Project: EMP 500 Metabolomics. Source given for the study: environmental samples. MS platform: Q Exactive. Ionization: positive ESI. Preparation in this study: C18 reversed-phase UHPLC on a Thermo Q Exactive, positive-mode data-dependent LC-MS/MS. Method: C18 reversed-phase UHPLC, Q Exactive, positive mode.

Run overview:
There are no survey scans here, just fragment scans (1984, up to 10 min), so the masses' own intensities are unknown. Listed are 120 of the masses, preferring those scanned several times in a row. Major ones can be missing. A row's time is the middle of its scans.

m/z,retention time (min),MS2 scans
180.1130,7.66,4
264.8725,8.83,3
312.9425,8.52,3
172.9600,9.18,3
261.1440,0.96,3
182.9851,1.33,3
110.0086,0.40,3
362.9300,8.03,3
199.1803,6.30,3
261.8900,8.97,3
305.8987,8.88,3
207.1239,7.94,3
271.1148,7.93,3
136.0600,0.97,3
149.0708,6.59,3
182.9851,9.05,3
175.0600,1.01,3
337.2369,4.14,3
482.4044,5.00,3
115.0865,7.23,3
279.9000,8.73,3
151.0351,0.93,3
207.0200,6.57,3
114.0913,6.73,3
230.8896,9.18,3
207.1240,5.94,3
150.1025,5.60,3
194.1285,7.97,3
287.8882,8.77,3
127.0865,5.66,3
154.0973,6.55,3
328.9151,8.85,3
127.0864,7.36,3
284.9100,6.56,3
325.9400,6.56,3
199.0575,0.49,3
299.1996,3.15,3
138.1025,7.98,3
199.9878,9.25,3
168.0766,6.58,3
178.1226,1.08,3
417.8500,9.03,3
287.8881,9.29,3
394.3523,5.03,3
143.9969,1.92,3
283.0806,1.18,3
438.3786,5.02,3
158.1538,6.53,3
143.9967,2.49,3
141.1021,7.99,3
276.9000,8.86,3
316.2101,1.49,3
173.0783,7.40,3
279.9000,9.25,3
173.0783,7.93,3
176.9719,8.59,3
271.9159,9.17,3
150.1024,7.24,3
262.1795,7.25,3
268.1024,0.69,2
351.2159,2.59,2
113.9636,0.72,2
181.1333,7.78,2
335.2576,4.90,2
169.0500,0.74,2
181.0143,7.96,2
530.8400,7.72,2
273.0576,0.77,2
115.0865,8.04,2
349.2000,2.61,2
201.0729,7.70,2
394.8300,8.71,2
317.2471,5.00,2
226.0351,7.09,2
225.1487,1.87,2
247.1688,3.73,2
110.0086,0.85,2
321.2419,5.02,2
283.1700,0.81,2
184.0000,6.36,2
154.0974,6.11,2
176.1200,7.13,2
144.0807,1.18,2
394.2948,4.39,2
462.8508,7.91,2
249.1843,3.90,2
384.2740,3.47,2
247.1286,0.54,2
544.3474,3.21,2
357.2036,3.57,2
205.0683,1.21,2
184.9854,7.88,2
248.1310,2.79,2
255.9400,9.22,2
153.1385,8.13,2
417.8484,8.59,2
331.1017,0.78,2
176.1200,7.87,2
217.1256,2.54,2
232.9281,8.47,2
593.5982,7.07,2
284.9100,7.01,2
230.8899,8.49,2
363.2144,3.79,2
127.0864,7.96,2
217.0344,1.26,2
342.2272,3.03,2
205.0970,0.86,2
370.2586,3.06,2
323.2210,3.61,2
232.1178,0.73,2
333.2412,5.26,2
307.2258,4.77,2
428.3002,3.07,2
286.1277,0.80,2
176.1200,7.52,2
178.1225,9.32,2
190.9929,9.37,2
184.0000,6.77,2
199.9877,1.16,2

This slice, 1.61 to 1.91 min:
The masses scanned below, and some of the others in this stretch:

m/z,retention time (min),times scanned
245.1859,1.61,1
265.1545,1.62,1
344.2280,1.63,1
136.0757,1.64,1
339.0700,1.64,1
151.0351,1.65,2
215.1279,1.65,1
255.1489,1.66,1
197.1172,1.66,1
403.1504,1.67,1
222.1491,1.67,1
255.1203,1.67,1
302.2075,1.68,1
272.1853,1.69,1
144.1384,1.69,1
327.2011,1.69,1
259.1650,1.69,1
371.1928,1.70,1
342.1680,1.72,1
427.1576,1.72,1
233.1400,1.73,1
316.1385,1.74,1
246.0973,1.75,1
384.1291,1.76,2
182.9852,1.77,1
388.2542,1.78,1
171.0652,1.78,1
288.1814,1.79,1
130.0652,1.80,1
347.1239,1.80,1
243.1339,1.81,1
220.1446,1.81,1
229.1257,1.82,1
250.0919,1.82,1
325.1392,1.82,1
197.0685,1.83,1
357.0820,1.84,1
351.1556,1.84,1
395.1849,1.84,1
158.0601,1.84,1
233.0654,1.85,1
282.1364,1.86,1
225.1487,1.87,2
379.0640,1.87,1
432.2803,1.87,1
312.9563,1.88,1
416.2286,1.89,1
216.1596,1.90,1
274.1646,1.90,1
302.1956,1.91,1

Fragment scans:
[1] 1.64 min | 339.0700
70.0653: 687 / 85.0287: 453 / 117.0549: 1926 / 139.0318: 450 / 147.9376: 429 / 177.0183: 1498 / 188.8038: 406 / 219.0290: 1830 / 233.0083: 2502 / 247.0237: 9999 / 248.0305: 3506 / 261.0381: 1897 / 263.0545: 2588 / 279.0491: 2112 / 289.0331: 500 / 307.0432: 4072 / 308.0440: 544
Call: Tentative composition C15H15O9+. Another ion of the same compound would help confirm this.
Fragment ions: 85.0287: C4H5O2+; 117.0549: C5H9O3+; 177.0183: C9H5O4+; 219.0290: C11H7O5+; 247.0237: C12H7O6+; 248.0305: C12H8O6+•; 261.0381: C13H9O6+; 263.0545: C13H11O6+; 279.0491: C13H11O7+; 289.0331: C14H9O7+

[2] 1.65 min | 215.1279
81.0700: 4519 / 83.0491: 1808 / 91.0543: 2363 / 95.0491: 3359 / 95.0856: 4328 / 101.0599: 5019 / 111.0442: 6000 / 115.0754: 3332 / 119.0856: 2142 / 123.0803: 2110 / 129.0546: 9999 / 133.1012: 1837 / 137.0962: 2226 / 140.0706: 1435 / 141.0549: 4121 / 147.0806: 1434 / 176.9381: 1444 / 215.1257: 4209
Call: Ion C11H19O4+, likely [M+H]+ of C11H18O4; structure open.
Fragment ions: 81.0700: C6H9+; 83.0491: C5H7O+; 91.0543: C7H7+; 95.0491: C6H7O+; 95.0856: C7H11+; 101.0599: C5H9O2+; 111.0442: C6H7O2+; 115.0754: C6H11O2+; 119.0856: C9H11+; 123.0803: C8H11O+; 129.0546: C6H9O3+; 133.1012: C10H13+; 137.0962: C9H13O+; 141.0549: C7H9O3+; 147.0806: C10H11O+; 215.1257: C11H19O4+ precursor

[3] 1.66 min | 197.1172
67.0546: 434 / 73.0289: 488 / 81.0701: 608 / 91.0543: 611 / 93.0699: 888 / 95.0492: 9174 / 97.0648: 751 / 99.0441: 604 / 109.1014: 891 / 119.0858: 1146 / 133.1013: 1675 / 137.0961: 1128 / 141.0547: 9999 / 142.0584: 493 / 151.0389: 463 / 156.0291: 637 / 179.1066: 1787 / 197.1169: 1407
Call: Elutes with scan 2, and together they fit one molecule, C11H18O4, as [M+H]+ there and [M+H-H2O]+ here. The ion is then C11H17O3+.
Fragment ions: 67.0546: C5H7+; 73.0289: C3H5O2+; 81.0701: C6H9+; 91.0543: C7H7+; 93.0699: C7H9+; 95.0492: C6H7O+; 97.0648: C6H9O+; 99.0441: C5H7O2+; 109.1014: C8H13+; 119.0858: C9H11+; 133.1013: C10H13+; 137.0961: C9H13O+; 141.0547: C7H9O3+; 179.1066: C11H15O2+; 197.1169: C11H17O3+ precursor

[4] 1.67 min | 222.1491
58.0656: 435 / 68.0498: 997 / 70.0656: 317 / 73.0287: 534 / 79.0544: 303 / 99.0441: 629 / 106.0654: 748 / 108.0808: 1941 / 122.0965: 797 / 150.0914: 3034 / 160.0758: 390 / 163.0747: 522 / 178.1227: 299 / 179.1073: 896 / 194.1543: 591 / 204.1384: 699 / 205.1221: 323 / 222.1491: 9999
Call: The ion is C13H20NO2+.
Fragment ions: 58.0656: C3H8N+; 68.0498: C4H6N+; 70.0656: C4H8N+; 73.0287: C3H5O2+; 79.0544: C6H7+; 99.0441: C5H7O2+; 106.0654: C7H8N+; 108.0808: C7H10N+; 122.0965: C8H12N+; 150.0914: C9H12NO+; 160.0758: C10H10NO+; 163.0747: C10H11O2+; 178.1227: C11H16NO+; 179.1073: C11H15O2+; 194.1543: C12H20NO+; 204.1384: C13H18NO+; 205.1221: C13H17O2+; 222.1491: C13H20NO2+ precursor

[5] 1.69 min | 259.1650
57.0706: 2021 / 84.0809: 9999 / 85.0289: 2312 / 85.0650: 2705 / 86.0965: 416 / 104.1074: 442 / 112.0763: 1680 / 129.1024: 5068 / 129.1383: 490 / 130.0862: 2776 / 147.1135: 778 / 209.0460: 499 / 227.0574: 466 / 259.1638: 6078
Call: Ion C12H23N2O4+, likely [M+H]+ of C12H22N2O4; structure open. Likely class: Carboxylic acids and derivatives.
Fragment ions: 57.0706: C4H9+; 84.0809: C5H10N+; 85.0289: C4H5O2+; 85.0650: C5H9O+; 86.0965: C5H12N+; 104.1074: C5H14NO+; 112.0763: C6H10NO+; 129.1024: C6H13N2O+; 129.1383: C7H17N2+; 130.0862: C6H12NO2+; 147.1135: C6H15N2O2+; 259.1638: C12H23N2O4+ precursor

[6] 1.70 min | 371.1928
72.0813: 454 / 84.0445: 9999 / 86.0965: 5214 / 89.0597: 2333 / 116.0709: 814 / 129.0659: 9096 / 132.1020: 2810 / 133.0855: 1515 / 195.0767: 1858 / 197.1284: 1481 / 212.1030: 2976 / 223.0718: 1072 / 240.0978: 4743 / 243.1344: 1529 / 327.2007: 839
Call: Ion C16H27N4O6+, likely [M+H]+ of C16H26N4O6; structure open.
Chance of each structure for C16H26N4O6 [M+H]+: CC(C)CC(NC(=O)C(CCC(N)=O)NC(=O)C1CCC(=O)N1)C(=O)O (in silico), p=9%; CCC(C)C(NC(=O)C(CCC(N)=O)NC(=O)C1CCC(=O)N1)C(=O)O (in silico), p=3%; not listed, p=88%
Fragment ions: 72.0813: C4H10N+; 84.0445: C4H6NO+; 86.0965: C5H12N+; 89.0597: C4H9O2+; 116.0709: C5H10NO2+; 129.0659: C5H9N2O2+; 132.1020: C6H14NO2+; 133.0855: C6H13O3+; 195.0767: C9H11N2O3+; 197.1284: C10H17N2O2+; 212.1030: C9H14N3O3+; 223.0718: C10H11N2O4+; 240.0978: C10H14N3O4+; 243.1344: C11H19N2O4+

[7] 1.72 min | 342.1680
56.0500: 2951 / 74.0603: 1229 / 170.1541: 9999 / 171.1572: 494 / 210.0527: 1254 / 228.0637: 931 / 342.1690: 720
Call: Tentative composition C20H24NO4+. This scan alone may not settle the call.

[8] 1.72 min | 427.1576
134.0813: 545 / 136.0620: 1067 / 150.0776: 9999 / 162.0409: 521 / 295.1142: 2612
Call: Ion C16H23N6O8+, likely [M+H]+ of C16H22N6O8; structure open.
Chance of each structure for C16H22N6O8 [M+H]+: COC(=O)C(NC(=O)Nc1ncnc2c1ncn2C1OC(CO)C(O)C1O)C(C)O (in silico), p=15%; CCC(O)C(NC(=O)Nc1ncnc2c1ncn2C1OC(CO)C(O)C1O)C(=O)O, p=6%; CC(O)C(C(=O)O)N(C)C(=O)Nc1ncnc2c1ncn2C1OC(CO)C(O)C1O (in silico), p=3%; not listed, p=76%
Fragment ions: 134.0813: C5H12NO3+; 136.0620: C5H6N5+; 150.0776: C6H8N5+; 162.0409: C6H4N5O+

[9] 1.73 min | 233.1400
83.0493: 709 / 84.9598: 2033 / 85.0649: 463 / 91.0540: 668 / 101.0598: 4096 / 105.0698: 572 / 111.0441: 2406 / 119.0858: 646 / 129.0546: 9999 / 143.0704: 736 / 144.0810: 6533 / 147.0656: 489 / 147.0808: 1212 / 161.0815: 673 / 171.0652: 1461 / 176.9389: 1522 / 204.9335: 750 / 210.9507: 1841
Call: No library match. Formula: undetermined. Low-mass fragments fit 144.0810 C10H10N+, 143.0704 C7H11O3+, 129.0546 C6H9O3+, 101.0598 C5H9O2+, 83.0493 C5H7O+.

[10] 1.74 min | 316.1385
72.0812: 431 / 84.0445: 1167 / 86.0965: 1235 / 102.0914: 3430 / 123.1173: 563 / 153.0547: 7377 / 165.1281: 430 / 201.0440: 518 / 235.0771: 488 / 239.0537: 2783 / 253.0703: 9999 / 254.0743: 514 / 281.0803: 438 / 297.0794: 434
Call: Tentative composition C14H22NO7+.
Fragment ions: 72.0812: C4H10N+; 84.0445: C4H6NO+; 86.0965: C5H12N+; 102.0914: C5H12NO+; 123.1173: C9H15+; 153.0547: C8H9O3+; 165.1281: C11H17O+; 253.0703: C12H13O6+

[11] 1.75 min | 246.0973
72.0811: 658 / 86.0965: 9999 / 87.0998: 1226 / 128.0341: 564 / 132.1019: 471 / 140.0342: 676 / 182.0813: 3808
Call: Tentative composition C10H16NO6+. Likely class: Carboxylic acids and derivatives.
Chance of each structure for C10H15NO6 [M+H]+: CC(C)CC(NC(=O)C1OC1C(=O)O)C(=O)O, p=14%; not listed, p=86%
Fragment ions: 72.0811: C4H10N+; 86.0965: C5H12N+; 128.0341: C5H6NO3+; 132.1019: C6H14NO2+; 140.0342: C6H6NO3+; 182.0813: C9H12NO3+

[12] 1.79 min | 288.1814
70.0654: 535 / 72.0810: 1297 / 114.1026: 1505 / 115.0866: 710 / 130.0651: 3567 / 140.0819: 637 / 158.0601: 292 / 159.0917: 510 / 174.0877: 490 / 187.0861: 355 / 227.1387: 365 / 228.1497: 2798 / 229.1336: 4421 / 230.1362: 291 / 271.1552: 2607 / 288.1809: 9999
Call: Ion C15H22N5O+, likely [M+H]+ of C15H21N5O; structure open.
Chance of each structure for C15H21N5O [M+H]+: NC(N)=NCCCCNC(=O)Cc1c[nH]c2ccccc12, p=48%; not listed, p=52%
Fragment ions: 70.0654: C4H8N+; 72.0810: C4H10N+; 114.1026: C5H12N3+; 115.0866: C5H11N2O+; 130.0651: C9H8N+; 140.0819: C6H10N3O+; 158.0601: C10H8NO+; 159.0917: C10H11N2+; 187.0861: C11H11N2O+; 228.1497: C14H18N3+; 229.1336: C14H17N2O+; 271.1552: C15H19N4O+; 288.1809: C15H22N5O+ precursor

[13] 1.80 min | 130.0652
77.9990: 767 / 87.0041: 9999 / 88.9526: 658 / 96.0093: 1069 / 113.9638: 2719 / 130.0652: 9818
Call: Tentative composition C9H8N+. May be an in-source fragment. Some main peaks are unassigned, so the spectrum may be mixed.

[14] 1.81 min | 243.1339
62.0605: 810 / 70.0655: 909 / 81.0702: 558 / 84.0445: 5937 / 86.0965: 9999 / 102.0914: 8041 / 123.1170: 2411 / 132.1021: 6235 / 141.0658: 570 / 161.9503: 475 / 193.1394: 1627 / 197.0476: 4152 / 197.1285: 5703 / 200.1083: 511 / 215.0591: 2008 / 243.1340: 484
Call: The ion is C11H19N2O4+.
Chance of each structure: Pyroglutamylleucine, CC(C)CC(NC(=O)C1CCC(=O)N1)C(=O)O as [M+H]+, p=22%; CC(C)CC1NC(=O)C(CCC(=O)O)NC1=O as [M+H]+, p=11%; Glu-Leu, CC(C)CC(NC(=O)C(N)CCC(=O)O)C(=O)O as [M+H-H2O]+, p=6%; PyroglutamylIsoleucine, CCC(C)C(NC(=O)C1CCC(=O)N1)C(=O)O as [M+H]+, p=4%; not listed, p=57%
Fragment ions: 62.0605: C2H8NO+; 70.0655: C4H8N+; 81.0702: C6H9+; 84.0445: C4H6NO+; 86.0965: C5H12N+; 102.0914: C5H12NO+; 123.1170: C9H15+; 132.1021: C6H14NO2+; 141.0658: C6H9N2O2+; 197.1285: C10H17N2O2+; 243.1340: C11H19N2O4+ precursor

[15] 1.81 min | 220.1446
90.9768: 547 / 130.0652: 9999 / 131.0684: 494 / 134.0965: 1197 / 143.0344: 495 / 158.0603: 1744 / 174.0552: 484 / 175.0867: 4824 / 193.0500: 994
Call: Tentative composition C12H18N3O+. The call may need more than this one scan.
Fragment ions: 130.0652: C9H8N+; 134.0965: C9H12N+; 175.0867: C10H11N2O+

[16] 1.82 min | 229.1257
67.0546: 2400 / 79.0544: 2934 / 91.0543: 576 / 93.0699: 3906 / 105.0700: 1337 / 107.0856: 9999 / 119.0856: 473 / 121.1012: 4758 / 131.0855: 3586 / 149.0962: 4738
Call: Tentative composition C12H21O2S+.
Fragment ions: 67.0546: C5H7+; 79.0544: C6H7+; 91.0543: C7H7+; 93.0699: C7H9+; 105.0700: C8H9+; 107.0856: C8H11+; 119.0856: C9H11+; 121.1012: C9H13+; 131.0855: C10H11+; 149.0962: C10H13O+

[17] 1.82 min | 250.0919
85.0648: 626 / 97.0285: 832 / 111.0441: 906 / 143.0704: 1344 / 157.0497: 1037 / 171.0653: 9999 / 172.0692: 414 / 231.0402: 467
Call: Ion C9H16NO7+, likely [M+NH4]+ of C9H12O7; structure open.
Fragment ions: 85.0648: C5H9O+; 97.0285: C5H5O2+; 111.0441: C6H7O2+; 143.0704: C7H11O3+; 157.0497: C7H9O4+; 171.0653: C8H11O4+

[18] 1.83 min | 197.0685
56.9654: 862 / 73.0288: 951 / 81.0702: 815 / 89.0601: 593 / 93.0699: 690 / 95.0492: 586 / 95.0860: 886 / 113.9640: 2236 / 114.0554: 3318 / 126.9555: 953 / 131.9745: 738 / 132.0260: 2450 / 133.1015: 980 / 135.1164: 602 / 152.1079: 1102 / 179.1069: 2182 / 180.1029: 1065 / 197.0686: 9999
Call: Tentative composition C7H14KN2O2+. Another ion of the same compound would help confirm this.

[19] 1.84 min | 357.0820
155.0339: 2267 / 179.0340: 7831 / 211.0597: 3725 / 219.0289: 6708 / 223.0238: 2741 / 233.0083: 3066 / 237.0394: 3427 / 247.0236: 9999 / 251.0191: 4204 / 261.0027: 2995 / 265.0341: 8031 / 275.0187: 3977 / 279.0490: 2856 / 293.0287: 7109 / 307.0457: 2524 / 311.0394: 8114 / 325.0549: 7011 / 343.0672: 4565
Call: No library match. Formula: undetermined.

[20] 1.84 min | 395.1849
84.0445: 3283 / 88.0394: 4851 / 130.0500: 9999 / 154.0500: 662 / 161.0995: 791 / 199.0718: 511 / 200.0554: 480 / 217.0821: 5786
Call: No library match. Formula candidates: C16H31N2O7S+, score 0.18. Low-mass fragments fit 154.0500 C7H8NO3+, 130.0500 C5H8NO3+, 88.0394 C3H6NO2+, 84.0445 C4H6NO+. Possible markers: 84.0445 (glutamate or glutamine fragment).

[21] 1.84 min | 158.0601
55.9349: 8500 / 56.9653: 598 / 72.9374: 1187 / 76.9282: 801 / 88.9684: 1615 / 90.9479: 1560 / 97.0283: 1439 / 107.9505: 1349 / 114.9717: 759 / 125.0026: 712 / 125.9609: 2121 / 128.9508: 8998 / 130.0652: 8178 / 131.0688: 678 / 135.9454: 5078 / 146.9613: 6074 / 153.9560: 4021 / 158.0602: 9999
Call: Tentative composition C10H8NO+. This scan alone may not settle the call. Some main peaks are unassigned, so the spectrum may be mixed.

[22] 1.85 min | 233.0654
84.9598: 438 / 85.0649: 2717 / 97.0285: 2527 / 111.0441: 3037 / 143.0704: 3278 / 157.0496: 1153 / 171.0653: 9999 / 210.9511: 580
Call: Elutes with scan 17, and together they fit one molecule, C9H12O7, as [M+NH4]+ there and [M+H]+ here. That would make the ion C9H13O7+.
Chance of each structure for C9H12O7 [M+H]+: Lyngbyacarbonate, COC(=O)CC1(CC(=O)OC)COC(=O)O1, p=35%; not listed, p=65%
Fragment ions: 85.0649: C5H9O+; 97.0285: C5H5O2+; 111.0441: C6H7O2+; 143.0704: C7H11O3+; 157.0496: C7H9O4+; 171.0653: C8H11O4+

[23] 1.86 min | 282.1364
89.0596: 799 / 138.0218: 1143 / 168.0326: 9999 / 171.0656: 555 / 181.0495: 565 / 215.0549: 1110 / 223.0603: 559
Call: Tentative composition C11H24NO5S+. Another ion of the same compound would help confirm this.
Fragment ions: 89.0596: C4H9O2+; 138.0218: C3H8NO3S+; 168.0326: C4H10NO4S+; 171.0656: C8H11O4+

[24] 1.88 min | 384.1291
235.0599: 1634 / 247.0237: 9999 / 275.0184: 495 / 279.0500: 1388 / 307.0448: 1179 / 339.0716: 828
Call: Tentative composition C17H22NO9+. This scan alone may not settle the call. Some main peaks are unassigned, so the spectrum may be mixed.

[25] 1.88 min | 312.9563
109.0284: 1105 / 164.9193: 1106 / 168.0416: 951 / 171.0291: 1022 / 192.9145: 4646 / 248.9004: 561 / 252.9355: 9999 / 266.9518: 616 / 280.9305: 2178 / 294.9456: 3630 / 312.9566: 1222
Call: Likely inorganic or metal-containing ion.

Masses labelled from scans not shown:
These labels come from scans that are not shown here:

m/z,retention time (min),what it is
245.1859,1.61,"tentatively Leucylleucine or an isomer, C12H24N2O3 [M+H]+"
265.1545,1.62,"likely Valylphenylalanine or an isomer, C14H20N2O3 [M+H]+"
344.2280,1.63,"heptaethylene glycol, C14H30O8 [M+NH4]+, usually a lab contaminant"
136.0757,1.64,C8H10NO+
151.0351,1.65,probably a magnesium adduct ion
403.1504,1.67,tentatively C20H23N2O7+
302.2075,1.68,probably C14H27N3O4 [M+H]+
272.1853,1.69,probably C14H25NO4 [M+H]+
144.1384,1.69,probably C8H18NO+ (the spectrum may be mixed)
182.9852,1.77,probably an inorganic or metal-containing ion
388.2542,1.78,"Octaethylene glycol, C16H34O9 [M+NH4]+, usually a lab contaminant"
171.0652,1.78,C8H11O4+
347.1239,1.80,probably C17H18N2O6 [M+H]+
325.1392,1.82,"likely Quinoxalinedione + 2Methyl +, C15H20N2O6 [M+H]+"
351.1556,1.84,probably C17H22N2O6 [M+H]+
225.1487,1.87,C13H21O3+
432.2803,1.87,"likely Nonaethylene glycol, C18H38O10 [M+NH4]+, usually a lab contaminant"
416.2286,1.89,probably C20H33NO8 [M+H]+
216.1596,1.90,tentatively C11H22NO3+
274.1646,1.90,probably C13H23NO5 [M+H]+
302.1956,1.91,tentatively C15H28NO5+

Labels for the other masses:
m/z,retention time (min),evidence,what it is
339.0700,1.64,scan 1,tentatively C15H15O9+
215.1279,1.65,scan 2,probably C11H18O4 [M+H]+
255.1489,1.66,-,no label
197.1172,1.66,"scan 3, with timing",probably [M+H-H2O]+ of the molecule that gives 215.1279 (C11H18O4)
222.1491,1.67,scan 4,C13H20NO2+
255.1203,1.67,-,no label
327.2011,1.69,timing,"probably [M+H]+ of the molecule that gives 344.2280 (heptaethylene glycol), usually a lab contaminant"
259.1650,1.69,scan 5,probably C12H22N2O4 [M+H]+
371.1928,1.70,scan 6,probably C16H26N4O6 [M+H]+
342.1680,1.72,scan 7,tentatively C20H24NO4+
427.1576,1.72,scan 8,probably C16H22N6O8 [M+H]+
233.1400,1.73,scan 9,no label
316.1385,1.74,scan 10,tentatively C14H22NO7+
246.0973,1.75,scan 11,tentatively C10H16NO6+
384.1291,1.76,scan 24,tentatively C17H22NO9+ (the spectrum may be mixed)
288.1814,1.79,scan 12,probably C15H21N5O [M+H]+
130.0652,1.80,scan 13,tentatively C9H8N+ (the spectrum may be mixed)
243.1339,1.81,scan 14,C11H19N2O4+
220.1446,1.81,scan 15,tentatively C12H18N3O+
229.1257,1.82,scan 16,tentatively C12H21O2S+
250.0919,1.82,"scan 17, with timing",probably [M+NH4]+ of the molecule that gives 233.0654 (C9H12O7)
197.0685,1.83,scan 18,tentatively C7H14KN2O2+
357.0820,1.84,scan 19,no label
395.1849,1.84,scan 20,no label
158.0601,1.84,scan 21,tentatively C10H8NO+ (the spectrum may be mixed)
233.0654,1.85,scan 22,probably C9H12O7 [M+H]+
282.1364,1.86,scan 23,tentatively C11H24NO5S+
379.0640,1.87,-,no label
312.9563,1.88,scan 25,probably an inorganic or metal-containing ion

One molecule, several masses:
- At 1.63 min, 2 masses probably come from one molecule, heptaethylene glycol (C14H30O8), usually a lab contaminant: 344.2280 [M+NH4]+ and 327.2011 [M+H]+.
- At 1.65 min, 2 masses probably come from one molecule, C11H18O4: 215.1279 [M+H]+ and 197.1172 [M+H-H2O]+.
- At 1.85 min, 2 masses probably come from one molecule, C9H12O7: 233.0654 [M+H]+ and 250.0919 [M+NH4]+.